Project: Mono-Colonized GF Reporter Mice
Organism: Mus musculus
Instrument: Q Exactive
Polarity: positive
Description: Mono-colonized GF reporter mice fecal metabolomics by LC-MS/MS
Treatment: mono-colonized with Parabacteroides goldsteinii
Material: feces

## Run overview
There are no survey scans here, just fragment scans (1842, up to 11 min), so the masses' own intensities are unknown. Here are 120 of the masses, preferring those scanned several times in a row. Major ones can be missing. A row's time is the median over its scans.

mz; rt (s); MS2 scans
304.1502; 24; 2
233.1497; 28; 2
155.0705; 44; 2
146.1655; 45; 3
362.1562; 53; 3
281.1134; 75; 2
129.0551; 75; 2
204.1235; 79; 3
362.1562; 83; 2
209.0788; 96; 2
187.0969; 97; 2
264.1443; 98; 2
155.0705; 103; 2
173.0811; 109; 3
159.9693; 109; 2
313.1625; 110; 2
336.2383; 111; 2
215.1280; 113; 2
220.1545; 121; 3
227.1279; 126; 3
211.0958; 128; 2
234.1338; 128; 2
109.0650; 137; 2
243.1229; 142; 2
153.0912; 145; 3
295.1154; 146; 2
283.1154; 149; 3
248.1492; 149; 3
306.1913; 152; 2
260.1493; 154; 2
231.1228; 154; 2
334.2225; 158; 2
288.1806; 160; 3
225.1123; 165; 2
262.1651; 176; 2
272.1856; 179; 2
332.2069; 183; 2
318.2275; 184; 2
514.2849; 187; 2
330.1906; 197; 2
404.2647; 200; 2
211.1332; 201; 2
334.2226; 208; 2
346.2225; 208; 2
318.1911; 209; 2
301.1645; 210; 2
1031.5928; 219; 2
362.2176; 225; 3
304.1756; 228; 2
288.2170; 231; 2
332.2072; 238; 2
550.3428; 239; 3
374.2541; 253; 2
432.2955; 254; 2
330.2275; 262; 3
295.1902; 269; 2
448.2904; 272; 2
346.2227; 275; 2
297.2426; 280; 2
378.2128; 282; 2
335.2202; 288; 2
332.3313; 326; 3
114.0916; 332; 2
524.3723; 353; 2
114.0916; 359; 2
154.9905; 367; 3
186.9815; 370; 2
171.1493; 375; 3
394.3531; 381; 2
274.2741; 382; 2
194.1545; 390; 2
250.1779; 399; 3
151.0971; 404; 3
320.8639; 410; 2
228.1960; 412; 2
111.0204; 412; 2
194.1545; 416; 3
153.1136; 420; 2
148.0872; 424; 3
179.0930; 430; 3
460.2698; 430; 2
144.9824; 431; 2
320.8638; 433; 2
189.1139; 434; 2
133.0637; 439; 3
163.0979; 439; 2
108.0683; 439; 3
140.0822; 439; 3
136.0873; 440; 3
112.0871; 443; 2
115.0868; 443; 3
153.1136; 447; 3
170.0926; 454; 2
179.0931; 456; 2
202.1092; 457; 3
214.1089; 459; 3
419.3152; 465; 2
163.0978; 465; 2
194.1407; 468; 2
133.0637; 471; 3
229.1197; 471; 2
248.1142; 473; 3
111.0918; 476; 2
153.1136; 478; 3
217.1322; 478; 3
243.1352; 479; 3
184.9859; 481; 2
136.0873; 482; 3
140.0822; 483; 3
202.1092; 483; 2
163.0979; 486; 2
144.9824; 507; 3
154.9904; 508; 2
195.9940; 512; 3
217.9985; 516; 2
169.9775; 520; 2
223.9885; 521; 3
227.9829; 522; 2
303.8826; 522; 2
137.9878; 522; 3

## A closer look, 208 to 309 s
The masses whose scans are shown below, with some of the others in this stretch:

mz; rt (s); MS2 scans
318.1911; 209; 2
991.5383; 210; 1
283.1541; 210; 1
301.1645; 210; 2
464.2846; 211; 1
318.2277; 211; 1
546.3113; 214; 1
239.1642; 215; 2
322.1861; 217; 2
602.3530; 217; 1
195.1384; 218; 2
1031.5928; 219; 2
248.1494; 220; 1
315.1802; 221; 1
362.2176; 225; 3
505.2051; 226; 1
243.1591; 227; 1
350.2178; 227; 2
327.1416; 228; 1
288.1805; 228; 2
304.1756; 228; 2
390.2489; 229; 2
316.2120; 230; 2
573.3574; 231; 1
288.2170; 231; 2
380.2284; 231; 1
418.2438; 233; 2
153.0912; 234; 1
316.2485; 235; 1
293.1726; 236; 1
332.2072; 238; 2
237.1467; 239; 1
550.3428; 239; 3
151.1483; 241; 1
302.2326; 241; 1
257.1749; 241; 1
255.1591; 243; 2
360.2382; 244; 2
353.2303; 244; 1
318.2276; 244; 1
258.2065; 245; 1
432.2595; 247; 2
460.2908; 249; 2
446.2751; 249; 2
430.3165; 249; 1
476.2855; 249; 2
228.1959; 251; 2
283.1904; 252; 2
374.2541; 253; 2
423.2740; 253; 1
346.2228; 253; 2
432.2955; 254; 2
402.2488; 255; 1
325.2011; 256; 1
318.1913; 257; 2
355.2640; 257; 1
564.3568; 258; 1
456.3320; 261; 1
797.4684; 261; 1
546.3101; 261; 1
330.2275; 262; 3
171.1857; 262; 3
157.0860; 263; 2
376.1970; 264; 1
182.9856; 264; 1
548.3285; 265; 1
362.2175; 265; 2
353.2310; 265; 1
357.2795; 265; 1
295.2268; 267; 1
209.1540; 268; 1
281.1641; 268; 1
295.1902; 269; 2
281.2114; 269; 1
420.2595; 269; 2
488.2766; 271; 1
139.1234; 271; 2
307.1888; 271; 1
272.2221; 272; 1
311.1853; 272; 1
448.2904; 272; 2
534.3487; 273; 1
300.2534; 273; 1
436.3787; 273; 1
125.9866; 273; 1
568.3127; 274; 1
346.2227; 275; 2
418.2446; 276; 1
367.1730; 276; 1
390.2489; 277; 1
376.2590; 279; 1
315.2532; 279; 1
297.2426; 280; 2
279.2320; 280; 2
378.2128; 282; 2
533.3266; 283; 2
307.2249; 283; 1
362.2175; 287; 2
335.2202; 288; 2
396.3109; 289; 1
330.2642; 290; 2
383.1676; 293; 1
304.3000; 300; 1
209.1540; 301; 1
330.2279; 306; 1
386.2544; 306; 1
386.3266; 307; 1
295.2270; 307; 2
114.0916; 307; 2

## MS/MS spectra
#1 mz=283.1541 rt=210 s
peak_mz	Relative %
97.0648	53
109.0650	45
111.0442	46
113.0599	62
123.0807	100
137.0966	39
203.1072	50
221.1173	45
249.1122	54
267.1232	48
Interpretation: C15H23O5+; most likely C15H22O5 as [M+H]+. No structure assigned. (p = 0.77)

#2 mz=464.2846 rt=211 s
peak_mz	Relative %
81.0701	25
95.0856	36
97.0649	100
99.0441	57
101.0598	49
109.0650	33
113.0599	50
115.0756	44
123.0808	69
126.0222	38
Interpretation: C22H42NO9+; most likely C22H38O9 as [M+NH4]+. No structure assigned. (p = 0.73)

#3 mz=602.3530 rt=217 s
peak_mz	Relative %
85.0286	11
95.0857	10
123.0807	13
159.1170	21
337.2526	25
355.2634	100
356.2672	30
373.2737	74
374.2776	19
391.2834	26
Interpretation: Ion formula probably C30H52NO11+.

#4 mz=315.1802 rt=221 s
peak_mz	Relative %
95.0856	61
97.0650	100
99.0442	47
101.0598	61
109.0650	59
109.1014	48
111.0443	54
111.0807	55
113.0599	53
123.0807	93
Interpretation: Ion formula probably C16H27O6+. (p = 0.65)

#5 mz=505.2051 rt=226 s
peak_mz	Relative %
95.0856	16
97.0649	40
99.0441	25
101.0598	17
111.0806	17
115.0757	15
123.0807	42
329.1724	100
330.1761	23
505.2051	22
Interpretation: C24H34NaO10+; most likely C24H34O10 as [M+Na]+. No structure assigned. (p = 0.85)

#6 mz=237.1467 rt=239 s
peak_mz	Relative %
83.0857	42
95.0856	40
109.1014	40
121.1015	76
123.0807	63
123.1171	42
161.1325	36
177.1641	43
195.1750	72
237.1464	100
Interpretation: C12H22NaO3+; most likely C12H22O3 as [M+Na]+. No structure assigned. This ion alone may not settle the call. (p = 0.83)

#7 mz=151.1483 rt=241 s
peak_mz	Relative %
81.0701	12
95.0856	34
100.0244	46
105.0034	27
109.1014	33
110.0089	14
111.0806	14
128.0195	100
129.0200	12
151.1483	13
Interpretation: Ion formula probably C11H19+. Some main peaks are unassigned, so the spectrum may be mixed.

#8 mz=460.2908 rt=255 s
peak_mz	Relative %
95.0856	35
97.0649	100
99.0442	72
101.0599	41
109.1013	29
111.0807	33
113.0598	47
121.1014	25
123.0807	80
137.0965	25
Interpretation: C23H42NO8+; most likely C23H38O8 as [M+NH4]+. No structure assigned. (p = 0.80)

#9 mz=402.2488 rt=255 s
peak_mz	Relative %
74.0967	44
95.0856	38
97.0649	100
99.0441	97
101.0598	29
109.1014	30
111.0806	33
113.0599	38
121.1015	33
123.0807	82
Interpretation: Ion formula probably C20H36NO7+. (p = 0.80)

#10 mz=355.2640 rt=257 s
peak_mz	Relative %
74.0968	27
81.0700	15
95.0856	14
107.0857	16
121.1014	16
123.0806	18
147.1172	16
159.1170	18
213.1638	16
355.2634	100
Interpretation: C24H35O2+; most likely C24H38O4 as [M+H-2H2O]+. No structure assigned. (p = 0.78)

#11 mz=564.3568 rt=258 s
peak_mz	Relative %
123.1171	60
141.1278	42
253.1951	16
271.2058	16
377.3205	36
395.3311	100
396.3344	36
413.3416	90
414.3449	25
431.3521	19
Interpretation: C28H54NO8S+; most likely C28H50O8S as [M+NH4]+. No structure assigned.

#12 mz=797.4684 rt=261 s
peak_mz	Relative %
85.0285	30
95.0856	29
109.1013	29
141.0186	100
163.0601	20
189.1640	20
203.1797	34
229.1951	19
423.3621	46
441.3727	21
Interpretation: [M+H]+ of C42H68O14; a weak lead is Soyasaponin III, CC1(C)CC(O)C2(C)CCC3(C)C(=CCC4C5(C)CCC(OC6OC(C(=O)O)C(O)C(O)C6OC6OC(CO)C(O)C(O)C6O)C(C)(CO)C5CCC43C)C2C1 or something close to it. (p = 0.52).
Chance of each structure for C42H68O14 [M+H]+:
Soyasaponin III, CC1(C)CC(O)C2(C)CCC3(C)C(=CCC4C5(C)CCC(OC6OC(C(=O)O)C(O)C(O)C6OC6OC(CO)C(O)C(O)C6O)C(C)(CO)C5CCC43C)C2C1: 0.29
other: 0.71

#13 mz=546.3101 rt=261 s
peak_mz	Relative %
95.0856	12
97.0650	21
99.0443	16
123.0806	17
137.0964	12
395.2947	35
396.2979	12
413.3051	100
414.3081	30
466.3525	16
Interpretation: Ion formula probably C27H48NO8S+. This scan alone may not settle the call.

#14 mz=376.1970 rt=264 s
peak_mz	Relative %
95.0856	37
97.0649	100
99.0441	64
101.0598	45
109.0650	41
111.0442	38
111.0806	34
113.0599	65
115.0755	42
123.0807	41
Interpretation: C17H30NO8+; most likely C17H26O8 as [M+NH4]+. No structure assigned. (p = 0.90)

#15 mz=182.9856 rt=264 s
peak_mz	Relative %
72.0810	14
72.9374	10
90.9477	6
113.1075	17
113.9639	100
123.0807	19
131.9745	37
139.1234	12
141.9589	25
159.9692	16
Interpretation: Reads as iron adduct ion (FeC5H7N2O2+). (p = 0.75)

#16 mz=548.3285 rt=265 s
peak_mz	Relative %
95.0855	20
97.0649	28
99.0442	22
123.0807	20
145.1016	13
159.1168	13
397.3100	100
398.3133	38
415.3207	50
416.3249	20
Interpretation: C27H50NO8S+; most likely C27H46O8S as [M+NH4]+. No structure assigned.

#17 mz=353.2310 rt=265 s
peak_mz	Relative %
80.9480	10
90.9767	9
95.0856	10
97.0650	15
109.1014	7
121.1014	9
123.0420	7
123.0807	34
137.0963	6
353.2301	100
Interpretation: Tentative formulas, best first: C18H34NaO5+, score 0.10. Small ions: 137.0963 C9H13O+, 109.1014 C8H13+, 97.0650 C6H9O+, 95.0856 C7H11+.

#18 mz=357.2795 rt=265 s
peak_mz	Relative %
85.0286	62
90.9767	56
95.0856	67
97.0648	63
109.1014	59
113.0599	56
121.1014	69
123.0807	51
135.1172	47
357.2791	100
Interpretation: The ion is C24H37O2+. (p = 1.00)

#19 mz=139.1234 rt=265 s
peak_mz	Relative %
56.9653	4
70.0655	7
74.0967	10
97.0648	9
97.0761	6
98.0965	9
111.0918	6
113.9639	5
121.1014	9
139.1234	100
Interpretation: Ion formula probably C8H15N2+. This spectrum alone may not be enough to confirm it.

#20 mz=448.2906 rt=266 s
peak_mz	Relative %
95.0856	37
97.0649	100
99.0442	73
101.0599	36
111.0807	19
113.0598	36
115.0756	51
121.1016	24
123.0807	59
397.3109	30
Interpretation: C22H42NO8+; most likely C22H38O8 as [M+NH4]+. No structure assigned. (p = 0.93)

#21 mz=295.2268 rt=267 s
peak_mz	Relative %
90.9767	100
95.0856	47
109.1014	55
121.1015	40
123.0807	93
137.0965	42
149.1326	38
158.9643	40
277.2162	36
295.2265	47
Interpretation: The ion is C18H31O3+. (p = 1.00)

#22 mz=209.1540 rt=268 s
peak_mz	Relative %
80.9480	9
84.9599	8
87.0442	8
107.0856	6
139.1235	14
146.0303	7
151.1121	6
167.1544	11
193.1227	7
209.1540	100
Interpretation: C13H21O2+; most likely C13H20O2 as [M+H]+. No structure assigned. This scan alone may not settle the call. (p = 0.79).
Chance of each structure for C13H20O2 [M+H]+:
CC(=O)C=CC12OC1(C)CCCC2(C)C: 0.14
hydroxy-beta-ionone, CC(=O)C=CC1=C(C)CC(O)CC1(C)C: 0.03
other: 0.83

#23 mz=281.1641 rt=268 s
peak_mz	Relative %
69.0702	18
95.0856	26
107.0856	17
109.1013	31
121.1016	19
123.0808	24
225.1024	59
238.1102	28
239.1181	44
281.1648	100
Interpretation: Ion formula probably C18H21N2O+. (p = 0.74)

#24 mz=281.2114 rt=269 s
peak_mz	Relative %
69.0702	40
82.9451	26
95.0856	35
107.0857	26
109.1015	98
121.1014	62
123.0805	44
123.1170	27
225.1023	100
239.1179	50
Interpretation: C17H29O3+; most likely C17H28O3 as [M+H]+. No structure assigned. (p = 0.75)

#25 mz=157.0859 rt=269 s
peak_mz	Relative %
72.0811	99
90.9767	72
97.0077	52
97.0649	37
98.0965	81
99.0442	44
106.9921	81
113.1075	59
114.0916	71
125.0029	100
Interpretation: Mass differences fit C2H4O2 to 97.0649. Small ions: 99.0442 C5H7O2+, 97.0649 C6H9O+.

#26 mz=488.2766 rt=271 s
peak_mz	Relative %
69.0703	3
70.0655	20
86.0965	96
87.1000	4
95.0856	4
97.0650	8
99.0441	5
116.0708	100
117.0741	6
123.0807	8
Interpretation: Ion formula probably C26H38N3O6+. This scan alone may not settle the call. (p = 0.85)

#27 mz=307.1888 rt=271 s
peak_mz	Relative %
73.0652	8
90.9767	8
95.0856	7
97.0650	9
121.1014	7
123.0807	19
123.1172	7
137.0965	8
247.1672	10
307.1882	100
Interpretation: C16H28NaO4+; most likely C16H28O4 as [M+Na]+. No structure assigned. (p = 0.77)

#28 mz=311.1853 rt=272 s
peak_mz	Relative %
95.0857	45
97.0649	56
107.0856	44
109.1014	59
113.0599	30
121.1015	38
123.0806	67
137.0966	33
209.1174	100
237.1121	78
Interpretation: Ion formula probably C17H27O5+. (p = 0.59)

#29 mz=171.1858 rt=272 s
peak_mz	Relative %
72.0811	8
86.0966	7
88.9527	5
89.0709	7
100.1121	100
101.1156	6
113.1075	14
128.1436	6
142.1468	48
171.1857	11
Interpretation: C10H23N2+; most likely C10H22N2 as [M+H]+. No structure assigned. (p = 0.89).
Chance of each structure for C10H22N2 [M+H]+:
N,N,N',N'-tetraethylethene-1,2-diamine, CCN(C=CN(CC)CC)CC: 0.17
other: 0.83

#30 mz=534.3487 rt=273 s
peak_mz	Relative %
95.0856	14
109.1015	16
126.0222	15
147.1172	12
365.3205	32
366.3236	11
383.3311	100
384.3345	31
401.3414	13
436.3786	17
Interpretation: Small ions: 147.1172 C11H15+, 109.1015 C8H13+, 95.0856 C7H11+.

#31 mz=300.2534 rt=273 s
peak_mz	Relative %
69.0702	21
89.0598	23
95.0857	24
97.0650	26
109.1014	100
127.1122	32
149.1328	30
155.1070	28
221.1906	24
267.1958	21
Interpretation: C17H34NO3+; most likely C17H30O3 as [M+NH4]+. No structure assigned. (p = 0.77)

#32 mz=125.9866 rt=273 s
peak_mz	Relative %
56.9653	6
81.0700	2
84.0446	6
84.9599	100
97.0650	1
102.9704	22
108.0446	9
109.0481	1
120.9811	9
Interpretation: Reads as calcium adduct ion (CaC3H4NO2+). (p = 0.65)

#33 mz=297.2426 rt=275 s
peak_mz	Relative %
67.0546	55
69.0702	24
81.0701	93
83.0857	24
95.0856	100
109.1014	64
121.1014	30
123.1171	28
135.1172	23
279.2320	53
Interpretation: Tentatively the lipid FA 18:1;O2 (C18H34O4, [M+H-H2O]+). (p = 0.55)

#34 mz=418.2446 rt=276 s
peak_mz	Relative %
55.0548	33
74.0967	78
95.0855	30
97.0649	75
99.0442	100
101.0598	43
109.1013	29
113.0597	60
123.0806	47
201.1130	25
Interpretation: Ion formula probably C20H36NO8+. (p = 0.77)

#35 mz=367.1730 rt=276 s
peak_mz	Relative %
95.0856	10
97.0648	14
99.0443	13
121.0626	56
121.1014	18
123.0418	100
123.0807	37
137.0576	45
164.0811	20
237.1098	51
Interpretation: C17H28NaO7+; most likely C17H28O7 as [M+Na]+. No structure assigned. (p = 0.74)

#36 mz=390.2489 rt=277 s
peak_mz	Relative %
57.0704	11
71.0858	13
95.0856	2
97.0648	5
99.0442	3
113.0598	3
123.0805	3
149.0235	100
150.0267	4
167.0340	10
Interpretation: Ion formula probably C19H36NO7+. This scan alone may not settle the call. (p = 0.80)

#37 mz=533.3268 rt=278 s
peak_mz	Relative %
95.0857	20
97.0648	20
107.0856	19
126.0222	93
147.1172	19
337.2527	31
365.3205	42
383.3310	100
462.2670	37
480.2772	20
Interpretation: Ion formula probably C26H49N2O7S+. (p = 0.78)

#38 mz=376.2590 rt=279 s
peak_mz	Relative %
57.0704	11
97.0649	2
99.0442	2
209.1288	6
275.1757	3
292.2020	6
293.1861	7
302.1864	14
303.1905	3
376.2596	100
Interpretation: Tentatively CC(C)(C)C(=O)Nc1cc(NC(=O)C(C)(C)C)cc(NC(=O)C(C)(C)C)c1 (C21H33N3O3, [M+H]+). (p = 0.58).
Chance of each structure for C21H33N3O3 [M+H]+:
CC(C)(C)C(=O)Nc1cc(NC(=O)C(C)(C)C)cc(NC(=O)C(C)(C)C)c1: 0.58
CC(C)(C)C(=O)Nc1cccc(NC(=O)C(C)(C)C)c1NC(=O)C(C)(C)C: 0.04
other: 0.38

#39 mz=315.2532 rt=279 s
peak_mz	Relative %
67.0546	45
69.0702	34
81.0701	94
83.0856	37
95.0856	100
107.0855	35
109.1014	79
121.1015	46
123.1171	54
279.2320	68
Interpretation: Comes out with scan 33, and together they fit one molecule, C18H34O4, as [M+H-H2O]+ there and [M+H]+ here. Tentatively the lipid FA 18:1;O2 (C18H34O4, [M+H]+). (p = 0.53)

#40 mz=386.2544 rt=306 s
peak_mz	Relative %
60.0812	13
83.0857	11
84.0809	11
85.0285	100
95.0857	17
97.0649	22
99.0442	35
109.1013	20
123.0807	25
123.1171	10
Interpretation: acylcarnitine; CAR 13:2;O2; C20H35NO6; [M+H]+. The places of the oxygens and of any double bond are not determined.

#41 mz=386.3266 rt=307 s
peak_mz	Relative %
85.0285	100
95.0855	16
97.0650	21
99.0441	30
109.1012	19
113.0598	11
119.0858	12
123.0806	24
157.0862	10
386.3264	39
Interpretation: Lipid: CAR 15:0 (C22H43NO4, [M+H]+).

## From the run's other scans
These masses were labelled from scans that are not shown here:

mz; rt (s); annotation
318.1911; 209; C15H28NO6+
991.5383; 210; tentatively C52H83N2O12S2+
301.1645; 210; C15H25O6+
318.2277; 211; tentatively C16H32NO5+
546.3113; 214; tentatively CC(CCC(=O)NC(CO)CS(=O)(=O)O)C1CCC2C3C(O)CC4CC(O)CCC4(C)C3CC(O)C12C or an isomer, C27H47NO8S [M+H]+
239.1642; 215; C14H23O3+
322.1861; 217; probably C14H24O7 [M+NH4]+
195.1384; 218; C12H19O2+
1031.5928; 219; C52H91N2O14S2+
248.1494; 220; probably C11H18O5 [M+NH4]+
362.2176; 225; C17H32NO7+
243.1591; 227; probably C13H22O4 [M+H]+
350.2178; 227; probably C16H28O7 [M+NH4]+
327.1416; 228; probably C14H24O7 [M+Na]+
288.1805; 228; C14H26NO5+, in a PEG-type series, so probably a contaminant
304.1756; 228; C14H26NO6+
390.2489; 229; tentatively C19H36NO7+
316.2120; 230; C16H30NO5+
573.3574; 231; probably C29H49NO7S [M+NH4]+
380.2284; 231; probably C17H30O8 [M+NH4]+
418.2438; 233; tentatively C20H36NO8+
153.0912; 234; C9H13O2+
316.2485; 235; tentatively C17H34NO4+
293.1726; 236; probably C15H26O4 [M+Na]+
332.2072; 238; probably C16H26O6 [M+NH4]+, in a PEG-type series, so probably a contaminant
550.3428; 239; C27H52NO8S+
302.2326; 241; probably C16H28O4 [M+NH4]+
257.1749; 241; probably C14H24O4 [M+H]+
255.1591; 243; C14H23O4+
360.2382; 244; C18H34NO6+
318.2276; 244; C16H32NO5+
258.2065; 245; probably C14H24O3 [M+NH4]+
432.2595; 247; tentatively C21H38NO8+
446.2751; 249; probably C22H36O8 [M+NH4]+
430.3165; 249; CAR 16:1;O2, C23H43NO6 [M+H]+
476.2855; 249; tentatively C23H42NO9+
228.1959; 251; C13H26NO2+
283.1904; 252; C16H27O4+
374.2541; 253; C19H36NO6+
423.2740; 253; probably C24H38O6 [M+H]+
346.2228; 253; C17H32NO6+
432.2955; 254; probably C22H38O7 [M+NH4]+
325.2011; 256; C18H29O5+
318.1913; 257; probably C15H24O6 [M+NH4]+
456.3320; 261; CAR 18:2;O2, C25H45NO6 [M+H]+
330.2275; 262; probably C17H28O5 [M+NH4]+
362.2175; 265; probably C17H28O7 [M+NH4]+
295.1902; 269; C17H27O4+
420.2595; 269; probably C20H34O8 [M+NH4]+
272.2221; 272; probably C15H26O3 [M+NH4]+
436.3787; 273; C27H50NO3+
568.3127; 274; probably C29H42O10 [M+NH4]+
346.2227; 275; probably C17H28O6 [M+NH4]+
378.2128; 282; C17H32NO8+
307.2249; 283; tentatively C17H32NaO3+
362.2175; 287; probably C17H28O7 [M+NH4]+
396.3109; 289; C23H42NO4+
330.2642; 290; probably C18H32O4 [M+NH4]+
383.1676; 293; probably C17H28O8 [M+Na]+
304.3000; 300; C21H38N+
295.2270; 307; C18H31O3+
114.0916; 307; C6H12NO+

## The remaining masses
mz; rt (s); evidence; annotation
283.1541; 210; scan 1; probably C15H22O5 [M+H]+
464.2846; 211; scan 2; probably C22H38O9 [M+NH4]+, in a PEG-type series, so probably a contaminant
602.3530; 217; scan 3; tentatively C30H52NO11+
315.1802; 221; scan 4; tentatively C16H27O6+
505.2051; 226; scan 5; probably C24H34O10 [M+Na]+
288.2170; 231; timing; probably [M+NH4]+ of the molecule that gives 293.1726 (C15H26O4)
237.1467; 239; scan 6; probably C12H22O3 [M+Na]+
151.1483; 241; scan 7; tentatively C11H19+ (the spectrum may be mixed)
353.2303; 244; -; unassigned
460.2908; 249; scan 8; probably C23H38O8 [M+NH4]+
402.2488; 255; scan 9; tentatively C20H36NO7+
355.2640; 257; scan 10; probably C24H38O4 [M+H-2H2O]+
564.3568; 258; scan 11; probably C28H50O8S [M+NH4]+
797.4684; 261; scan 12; tentatively Soyasaponin III or an isomer, C42H68O14 [M+H]+
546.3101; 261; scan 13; tentatively C27H48NO8S+
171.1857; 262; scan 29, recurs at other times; probably C10H22N2 [M+H]+ (perhaps background, or a peak's tail)
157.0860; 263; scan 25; unassigned
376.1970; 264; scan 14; probably C17H26O8 [M+NH4]+
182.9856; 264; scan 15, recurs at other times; probably an iron adduct ion (perhaps background, or a peak's tail)
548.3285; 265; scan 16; probably C27H46O8S [M+NH4]+
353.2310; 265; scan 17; unassigned
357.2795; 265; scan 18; C24H37O2+
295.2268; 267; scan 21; C18H31O3+
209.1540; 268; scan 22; probably C13H20O2 [M+H]+
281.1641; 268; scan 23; tentatively C18H21N2O+
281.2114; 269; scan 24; probably C17H28O3 [M+H]+
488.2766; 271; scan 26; tentatively C26H38N3O6+
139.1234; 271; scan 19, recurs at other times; tentatively C8H15N2+ (perhaps background, or a peak's tail)
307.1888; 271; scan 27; probably C16H28O4 [M+Na]+
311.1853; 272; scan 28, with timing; probably [M+H-H2O]+ of the molecule that gives 346.2227 (C17H28O6)
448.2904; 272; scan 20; probably C22H38O8 [M+NH4]+
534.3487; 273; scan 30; unassigned
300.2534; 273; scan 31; probably C17H30O3 [M+NH4]+
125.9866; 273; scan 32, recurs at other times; probably a calcium adduct ion (perhaps background, or a peak's tail)
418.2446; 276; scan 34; tentatively C20H36NO8+
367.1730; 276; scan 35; probably C17H28O7 [M+Na]+
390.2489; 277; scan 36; tentatively C19H36NO7+
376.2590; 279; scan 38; tentatively CC(C)(C)C(=O)Nc1cc(NC(=O)C(C)(C)C)cc(NC(=O)C(C)(C)C)c1, C21H33N3O3 [M+H]+, usually a lab contaminant
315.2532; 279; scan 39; tentatively FA 18:1;O2, C18H34O4 [M+H]+
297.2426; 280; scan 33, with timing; probably [M+H-H2O]+ of the molecule that gives 315.2532 (tentatively FA 18:1;O2)
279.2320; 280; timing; probably [M+H-2H2O]+ of the molecule that gives 315.2532 (tentatively FA 18:1;O2)
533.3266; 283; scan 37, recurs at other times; tentatively C26H49N2O7S+ (perhaps background, or a peak's tail)
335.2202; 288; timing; probably [M+Na]+ of the molecule that gives 330.2642 (C18H32O4)
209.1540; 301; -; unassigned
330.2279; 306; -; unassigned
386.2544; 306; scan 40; CAR 13:2;O2, C20H35NO6 [M+H]+
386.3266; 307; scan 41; CAR 15:0, C22H43NO4 [M+H]+

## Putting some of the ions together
- At 236 s, 2 masses probably come from one molecule, C15H26O4: 293.1726 [M+Na]+ and 288.2170 [M+NH4]+.
- At 275 s, 2 masses probably come from one molecule, C17H28O6: 346.2227 [M+NH4]+ and 311.1853 [M+H-H2O]+.
- At 279 s, 3 masses probably come from one molecule, tentatively FA 18:1;O2 (C18H34O4): 315.2532 [M+H]+, 297.2426 [M+H-H2O]+ and 279.2320 [M+H-2H2O]+.
- At 290 s, 2 masses probably come from one molecule, C18H32O4: 330.2642 [M+NH4]+ and 335.2202 [M+Na]+.